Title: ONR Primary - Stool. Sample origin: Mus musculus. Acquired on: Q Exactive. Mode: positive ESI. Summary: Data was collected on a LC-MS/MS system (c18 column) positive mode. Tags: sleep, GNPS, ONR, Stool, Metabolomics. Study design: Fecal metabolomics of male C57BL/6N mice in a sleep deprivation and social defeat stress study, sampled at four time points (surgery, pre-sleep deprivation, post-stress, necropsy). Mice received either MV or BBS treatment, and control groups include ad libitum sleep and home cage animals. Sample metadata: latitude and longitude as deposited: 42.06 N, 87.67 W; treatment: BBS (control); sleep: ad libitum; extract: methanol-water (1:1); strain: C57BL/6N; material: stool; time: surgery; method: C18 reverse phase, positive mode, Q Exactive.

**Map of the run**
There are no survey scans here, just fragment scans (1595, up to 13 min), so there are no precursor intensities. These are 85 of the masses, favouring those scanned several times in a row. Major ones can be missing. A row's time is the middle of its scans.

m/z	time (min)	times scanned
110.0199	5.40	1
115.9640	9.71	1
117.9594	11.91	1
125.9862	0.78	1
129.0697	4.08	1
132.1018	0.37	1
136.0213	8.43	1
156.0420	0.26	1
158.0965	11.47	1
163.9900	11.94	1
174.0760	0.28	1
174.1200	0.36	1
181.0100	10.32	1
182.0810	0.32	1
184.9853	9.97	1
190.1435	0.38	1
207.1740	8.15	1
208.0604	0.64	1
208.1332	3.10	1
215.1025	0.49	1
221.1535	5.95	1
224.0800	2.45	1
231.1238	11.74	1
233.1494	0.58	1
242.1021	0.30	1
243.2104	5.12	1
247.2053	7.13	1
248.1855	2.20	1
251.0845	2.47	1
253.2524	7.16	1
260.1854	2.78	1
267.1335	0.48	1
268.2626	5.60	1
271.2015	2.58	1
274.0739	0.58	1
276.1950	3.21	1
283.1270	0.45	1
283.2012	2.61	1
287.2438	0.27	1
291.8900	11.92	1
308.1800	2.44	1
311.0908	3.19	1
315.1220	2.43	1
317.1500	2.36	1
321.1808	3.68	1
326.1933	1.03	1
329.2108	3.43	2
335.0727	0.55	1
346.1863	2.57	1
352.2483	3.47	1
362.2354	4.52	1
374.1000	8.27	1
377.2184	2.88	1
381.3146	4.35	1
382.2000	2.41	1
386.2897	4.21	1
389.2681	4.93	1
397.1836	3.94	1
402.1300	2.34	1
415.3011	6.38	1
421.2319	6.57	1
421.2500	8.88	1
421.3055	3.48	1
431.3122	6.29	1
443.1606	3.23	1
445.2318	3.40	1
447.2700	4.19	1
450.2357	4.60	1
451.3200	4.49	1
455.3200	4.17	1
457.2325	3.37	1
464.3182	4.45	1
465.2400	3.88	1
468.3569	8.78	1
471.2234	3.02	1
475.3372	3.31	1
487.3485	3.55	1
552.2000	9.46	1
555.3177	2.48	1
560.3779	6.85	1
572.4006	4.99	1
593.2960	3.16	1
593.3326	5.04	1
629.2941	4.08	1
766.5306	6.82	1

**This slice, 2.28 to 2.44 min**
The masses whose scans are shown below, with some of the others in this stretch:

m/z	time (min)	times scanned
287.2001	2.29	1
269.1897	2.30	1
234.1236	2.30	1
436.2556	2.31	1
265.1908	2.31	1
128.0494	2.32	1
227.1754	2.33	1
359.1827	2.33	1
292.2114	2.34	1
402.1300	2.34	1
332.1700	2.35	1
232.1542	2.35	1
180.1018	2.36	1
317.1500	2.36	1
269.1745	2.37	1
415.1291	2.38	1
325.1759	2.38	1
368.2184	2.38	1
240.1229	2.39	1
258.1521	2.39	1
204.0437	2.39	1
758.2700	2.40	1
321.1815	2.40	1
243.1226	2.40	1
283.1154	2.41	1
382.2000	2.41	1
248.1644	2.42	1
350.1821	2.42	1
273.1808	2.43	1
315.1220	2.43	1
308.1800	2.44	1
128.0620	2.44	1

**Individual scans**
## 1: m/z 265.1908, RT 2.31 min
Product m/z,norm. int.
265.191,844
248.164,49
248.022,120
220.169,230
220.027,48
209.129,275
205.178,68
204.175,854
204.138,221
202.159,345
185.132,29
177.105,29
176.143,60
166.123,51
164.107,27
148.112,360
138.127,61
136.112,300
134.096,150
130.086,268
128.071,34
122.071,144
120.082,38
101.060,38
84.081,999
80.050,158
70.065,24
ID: Best ion formula, uncertain: C15H25N2O2+.
Peaks:
265.191 C15H25N2O2+ (precursor)
248.164 C15H22NO2+
220.169 C14H22NO+
209.129 C11H17N2O2+
204.175 C14H22N+
204.138 C13H18NO+
202.159 C14H20N+
176.143 C12H18N+
166.123 C10H16NO+
148.112 C10H14N+
138.127 C9H16N+
136.112 C9H14N+
134.096 C9H12N+
130.086 C6H12NO2+
84.081 C5H10N+
80.050 C5H6N+

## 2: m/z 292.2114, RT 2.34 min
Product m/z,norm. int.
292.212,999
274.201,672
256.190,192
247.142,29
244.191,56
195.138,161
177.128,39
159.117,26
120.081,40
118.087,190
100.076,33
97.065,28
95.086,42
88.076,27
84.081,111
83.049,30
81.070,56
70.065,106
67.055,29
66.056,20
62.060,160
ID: Ion C14H30NO5+, likely [M+H]+ of C14H29NO5; structure open.
Peaks:
292.212 C14H30NO5+ (precursor)
274.201 C14H28NO4+
256.190 C14H26NO3+
244.191 C13H26NO3+
195.138 C12H19O2+
177.128 C12H17O+
120.081 C8H10N+
118.087 C5H12NO2+
100.076 C5H10NO+
97.065 C6H9O+
95.086 C7H11+
88.076 C4H10NO+
84.081 C5H10N+
83.049 C5H7O+
81.070 C6H9+
70.065 C4H8N+
67.055 C5H7+
62.060 C2H8NO+

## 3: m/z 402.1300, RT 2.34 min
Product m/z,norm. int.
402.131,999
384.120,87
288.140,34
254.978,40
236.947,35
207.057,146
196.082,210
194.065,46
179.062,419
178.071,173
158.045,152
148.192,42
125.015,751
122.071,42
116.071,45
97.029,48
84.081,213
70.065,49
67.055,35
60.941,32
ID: Mass differences fit H2O to 384.120. Tentative formulas, best first: C17H25NO8P+ 0.88. If right, neutral C17H24NO8P, [M+H]+. If C17H25NO8P+: peaks explained: 384.120 C17H23NO7P+, 178.071 C6H12NO5+, 158.045 C6H8NO4+, 116.071 C5H10NO2+, 97.029 C5H5O2+, 84.081 C5H10N+, 70.065 C4H8N+, 67.055 C5H7+.

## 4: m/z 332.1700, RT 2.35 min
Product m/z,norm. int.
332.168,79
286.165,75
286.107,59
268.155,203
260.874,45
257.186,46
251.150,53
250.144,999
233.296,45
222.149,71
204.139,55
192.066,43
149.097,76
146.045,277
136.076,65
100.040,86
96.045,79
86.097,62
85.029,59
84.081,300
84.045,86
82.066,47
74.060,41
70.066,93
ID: Composition C15H26NO7+; not identified further. Possibly formed in the source.
Peaks:
332.168 C15H26NO7+ (precursor)
286.165 C14H24NO5+
268.155 C14H22NO4+
250.144 C14H20NO3+
222.149 C13H20NO2+
204.139 C13H18NO+
149.097 C10H13O+
146.045 C5H8NO4+
136.076 C8H10NO+
100.040 C4H6NO2+
96.045 C5H6NO+
86.097 C5H12N+
85.029 C4H5O2+
84.081 C5H10N+
84.045 C4H6NO+
82.066 C5H8N+
74.060 C3H8NO+
70.066 C4H8N+

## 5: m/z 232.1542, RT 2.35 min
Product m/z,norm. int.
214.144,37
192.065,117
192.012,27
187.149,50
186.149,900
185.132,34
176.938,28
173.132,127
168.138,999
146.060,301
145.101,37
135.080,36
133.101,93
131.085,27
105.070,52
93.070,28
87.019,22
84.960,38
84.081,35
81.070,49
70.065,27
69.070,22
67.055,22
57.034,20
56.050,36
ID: Composition C11H22NO4+; not identified further.
Peaks:
186.149 C10H20NO2+
168.138 C10H18NO+
133.101 C10H13+
105.070 C8H9+
81.070 C6H9+

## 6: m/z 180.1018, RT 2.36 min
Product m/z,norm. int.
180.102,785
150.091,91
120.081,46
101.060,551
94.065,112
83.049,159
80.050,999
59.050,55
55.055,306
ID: Composition C10H14NO2+; not identified further.
Chance of each structure for C10H14NO2 [M]+:
carboxybutylpyridinium, O=C(O)CCCC[n+]1ccccc1 29%
none of these 71%
Peaks:
180.102 C10H14NO2+ (precursor)
150.091 C9H12NO+
120.081 C8H10N+
101.060 C5H9O2+
94.065 C6H8N+
83.049 C5H7O+
80.050 C5H6N+
59.050 C3H7O+
55.055 C4H7+

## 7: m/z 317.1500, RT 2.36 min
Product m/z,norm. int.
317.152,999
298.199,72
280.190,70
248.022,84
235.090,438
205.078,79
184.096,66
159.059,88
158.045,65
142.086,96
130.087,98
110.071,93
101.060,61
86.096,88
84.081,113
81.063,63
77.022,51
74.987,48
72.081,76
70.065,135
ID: Low-mass fragments fit 158.045 C6H8NO4+, 142.086 C7H12NO2+, 130.087 C6H12NO2+, 110.071 C5H8N3+, 101.060 C5H9O2+, 86.096 C5H12N+, 84.081 C5H10N+, 72.081 C4H10N+, 70.065 C4H8N+. Often a marker: 110.071 (histidine immonium), 86.096 (leucine or isoleucine immonium), 84.081 (lysine or pipecolate immonium); isomers are possible.

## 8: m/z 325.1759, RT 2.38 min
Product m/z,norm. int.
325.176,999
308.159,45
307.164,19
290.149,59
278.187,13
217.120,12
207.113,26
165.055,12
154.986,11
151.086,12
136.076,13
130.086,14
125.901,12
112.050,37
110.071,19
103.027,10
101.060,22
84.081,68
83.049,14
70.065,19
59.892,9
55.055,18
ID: Best ion formula, uncertain: C16H25N2O5+. A better scan would help confirm this.
Peaks:
325.176 C16H25N2O5+ (precursor)
307.164 C16H23N2O4+
207.113 C11H15N2O2+
165.055 C9H9O3+
151.086 C8H11N2O+
136.076 C8H10NO+
130.086 C6H12NO2+
101.060 C5H9O2+
84.081 C5H10N+
83.049 C5H7O+
70.065 C4H8N+
55.055 C4H7+

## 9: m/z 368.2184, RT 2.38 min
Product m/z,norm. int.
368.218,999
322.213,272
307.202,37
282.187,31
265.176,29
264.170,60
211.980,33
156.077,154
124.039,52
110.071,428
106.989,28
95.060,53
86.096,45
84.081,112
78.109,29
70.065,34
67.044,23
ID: Ion C18H30N3O5+, likely [M+H]+ of C18H29N3O5; structure open.
Chance of each structure for C18H29N3O5 [M+H]+:
O=C(O)CCCCCCCCCCC(=O)NC(Cc1cnc[nH]1)C(=O)O (in silico) 21%
none of these 79%
Peaks:
368.218 C18H30N3O5+ (precursor)
322.213 C17H28N3O3+
307.202 C17H27N2O3+
264.170 C14H22N3O2+
156.077 C6H10N3O2+
124.039 C6H6NO2+
110.071 C5H8N3+
95.060 C5H7N2+
86.096 C5H12N+
84.081 C5H10N+
70.065 C4H8N+

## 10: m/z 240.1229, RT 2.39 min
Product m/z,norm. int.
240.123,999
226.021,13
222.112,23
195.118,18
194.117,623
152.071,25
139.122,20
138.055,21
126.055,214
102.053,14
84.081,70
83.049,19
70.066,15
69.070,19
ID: Ion C12H18NO4+, likely [M+H]+ of C12H17NO4; structure open.
Peaks:
240.123 C12H18NO4+ (precursor)
194.117 C11H16NO2+
126.055 C6H8NO2+
84.081 C5H10N+

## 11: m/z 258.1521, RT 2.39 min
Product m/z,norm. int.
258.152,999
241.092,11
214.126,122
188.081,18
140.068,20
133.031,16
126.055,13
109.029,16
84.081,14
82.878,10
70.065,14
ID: Tentative formulas, best first: C13H24NO2S+ 0.61. If C13H24NO2S+: assigned ions: 214.126 C11H20NOS+, 133.031 C5H9O2S+, 126.055 C6H8NO2+, 109.029 C6H5O2+, 84.081 C5H10N+, 70.065 C4H8N+.

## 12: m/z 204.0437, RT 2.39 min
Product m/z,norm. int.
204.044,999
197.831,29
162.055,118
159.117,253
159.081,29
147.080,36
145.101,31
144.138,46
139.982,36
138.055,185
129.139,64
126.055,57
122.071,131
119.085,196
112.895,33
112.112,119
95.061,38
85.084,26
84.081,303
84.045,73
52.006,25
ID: Best ion formula, uncertain: C6H10N3O3S+. A better scan would help confirm this.

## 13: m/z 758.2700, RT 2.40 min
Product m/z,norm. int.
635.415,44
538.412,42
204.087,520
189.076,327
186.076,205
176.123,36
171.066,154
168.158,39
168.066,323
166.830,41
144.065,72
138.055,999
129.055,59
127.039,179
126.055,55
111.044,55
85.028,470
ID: Tentatively CC(=O)NC1C(OC2C(CO)OC(O)C(O)C2OC2OC(C)C(O)C(O)C2OC(C)=O)OC(CO)C(O)C1OC1OC(CO)C(OC(C)=O)C(O)C1O or a related isomer (C30H49NO22, [M+H-H2O]+). Likely class: Organooxygen compounds.
Peaks:
204.087 C8H14NO5+
189.076 C8H13O5+
186.076 C8H12NO4+
171.066 C8H11O4+
168.066 C8H10NO3+
144.065 C6H10NO3+
138.055 C7H8NO2+
129.055 C6H9O3+
127.039 C6H7O3+
126.055 C6H8NO2+
111.044 C6H7O2+
85.028 C4H5O2+

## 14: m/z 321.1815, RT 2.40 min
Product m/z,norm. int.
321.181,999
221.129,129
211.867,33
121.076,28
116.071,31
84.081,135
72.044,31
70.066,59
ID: Low-mass fragments fit 121.076 C7H9N2+, 116.071 C5H10NO2+, 84.081 C5H10N+, 72.044 C3H6NO+, 70.066 C4H8N+. Often a marker: 84.081 (lysine or pipecolate immonium), 70.066 (proline immonium); isomers are possible. Tentative formulas, best first: C17H25N2O4+ 0.19.

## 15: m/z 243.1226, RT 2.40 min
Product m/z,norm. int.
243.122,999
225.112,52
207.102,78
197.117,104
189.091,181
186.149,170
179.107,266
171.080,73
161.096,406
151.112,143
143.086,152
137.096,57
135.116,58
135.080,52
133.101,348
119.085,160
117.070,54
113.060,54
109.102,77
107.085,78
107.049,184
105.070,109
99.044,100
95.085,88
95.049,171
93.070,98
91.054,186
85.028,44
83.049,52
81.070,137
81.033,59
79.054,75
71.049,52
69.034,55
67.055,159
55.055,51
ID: Composition C12H19O5+; not identified further.
Peaks:
243.122 C12H19O5+ (precursor)
225.112 C12H17O4+
207.102 C12H15O3+
197.117 C11H17O3+
189.091 C12H13O2+
179.107 C11H15O2+
171.080 C12H11O+
161.096 C11H13O+
151.112 C10H15O+
143.086 C11H11+
137.096 C9H13O+
135.116 C10H15+
135.080 C9H11O+
133.101 C10H13+
119.085 C9H11+
117.070 C9H9+
113.060 C6H9O2+
109.102 C8H13+
107.085 C8H11+
107.049 C7H7O+
105.070 C8H9+
99.044 C5H7O2+
95.085 C7H11+
95.049 C6H7O+
93.070 C7H9+
91.054 C7H7+
85.028 C4H5O2+
83.049 C5H7O+
81.070 C6H9+
81.033 C5H5O+
79.054 C6H7+
71.049 C4H7O+
69.034 C4H5O+
67.055 C5H7+
55.055 C4H7+

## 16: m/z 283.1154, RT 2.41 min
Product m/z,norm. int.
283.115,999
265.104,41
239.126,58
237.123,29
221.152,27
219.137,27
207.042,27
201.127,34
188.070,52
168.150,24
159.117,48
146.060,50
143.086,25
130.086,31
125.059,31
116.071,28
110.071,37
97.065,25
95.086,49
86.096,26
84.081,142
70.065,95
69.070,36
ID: Mass differences fit CO2 to 239.126. Low-mass fragments fit 159.117 C12H15+, 130.086 C6H12NO2+, 116.071 C5H10NO2+, 110.071 C5H8N3+, 97.065 C6H9O+, 95.086 C7H11+, 86.096 C5H12N+, 84.081 C5H10N+, 70.065 C4H8N+, 69.070 C5H9+. Often a marker: 110.071 (histidine immonium), 86.096 (leucine or isoleucine immonium), 84.081 (lysine or pipecolate immonium); isomers are possible.

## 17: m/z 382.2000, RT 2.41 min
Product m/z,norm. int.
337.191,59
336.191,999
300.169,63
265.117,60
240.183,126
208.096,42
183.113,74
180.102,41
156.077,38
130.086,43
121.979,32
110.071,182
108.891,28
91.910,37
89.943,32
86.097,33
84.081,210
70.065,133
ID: Best ion formula, uncertain: C23H28NO4+. A better scan would help confirm this.

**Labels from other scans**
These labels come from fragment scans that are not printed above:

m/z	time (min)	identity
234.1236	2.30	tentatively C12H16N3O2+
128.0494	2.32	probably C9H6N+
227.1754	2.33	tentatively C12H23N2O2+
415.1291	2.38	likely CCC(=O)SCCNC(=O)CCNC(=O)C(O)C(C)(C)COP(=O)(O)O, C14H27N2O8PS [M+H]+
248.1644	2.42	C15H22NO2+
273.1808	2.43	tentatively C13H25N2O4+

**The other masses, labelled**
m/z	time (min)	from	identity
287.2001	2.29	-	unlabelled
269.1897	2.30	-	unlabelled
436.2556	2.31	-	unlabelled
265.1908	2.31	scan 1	tentatively C15H25N2O2+
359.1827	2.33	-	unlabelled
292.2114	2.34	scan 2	probably C14H29NO5 [M+H]+
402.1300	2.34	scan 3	unlabelled
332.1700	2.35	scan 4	C15H26NO7+
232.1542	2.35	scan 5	C11H22NO4+
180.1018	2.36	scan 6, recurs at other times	C10H14NO2+ (perhaps background, or a peak's tail)
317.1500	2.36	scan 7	unlabelled
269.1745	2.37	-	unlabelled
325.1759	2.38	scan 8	tentatively C16H25N2O5+
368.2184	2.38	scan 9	probably C18H29N3O5 [M+H]+
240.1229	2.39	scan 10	probably C12H17NO4 [M+H]+
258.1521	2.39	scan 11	unlabelled
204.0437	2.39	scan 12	tentatively C6H10N3O3S+
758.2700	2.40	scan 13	tentatively CC(=O)NC1C(OC2C(CO)OC(O)C(O)C2OC2OC(C)C(O)C(O)C2OC(C)=O)OC(CO)C(O)C1OC1OC(CO)C(OC(C)=O)C(O)C1O or an isomer, C30H49NO22 [M+H-H2O]+
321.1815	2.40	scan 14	unlabelled
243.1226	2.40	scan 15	C12H19O5+
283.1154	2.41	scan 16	unlabelled
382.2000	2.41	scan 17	tentatively C23H28NO4+
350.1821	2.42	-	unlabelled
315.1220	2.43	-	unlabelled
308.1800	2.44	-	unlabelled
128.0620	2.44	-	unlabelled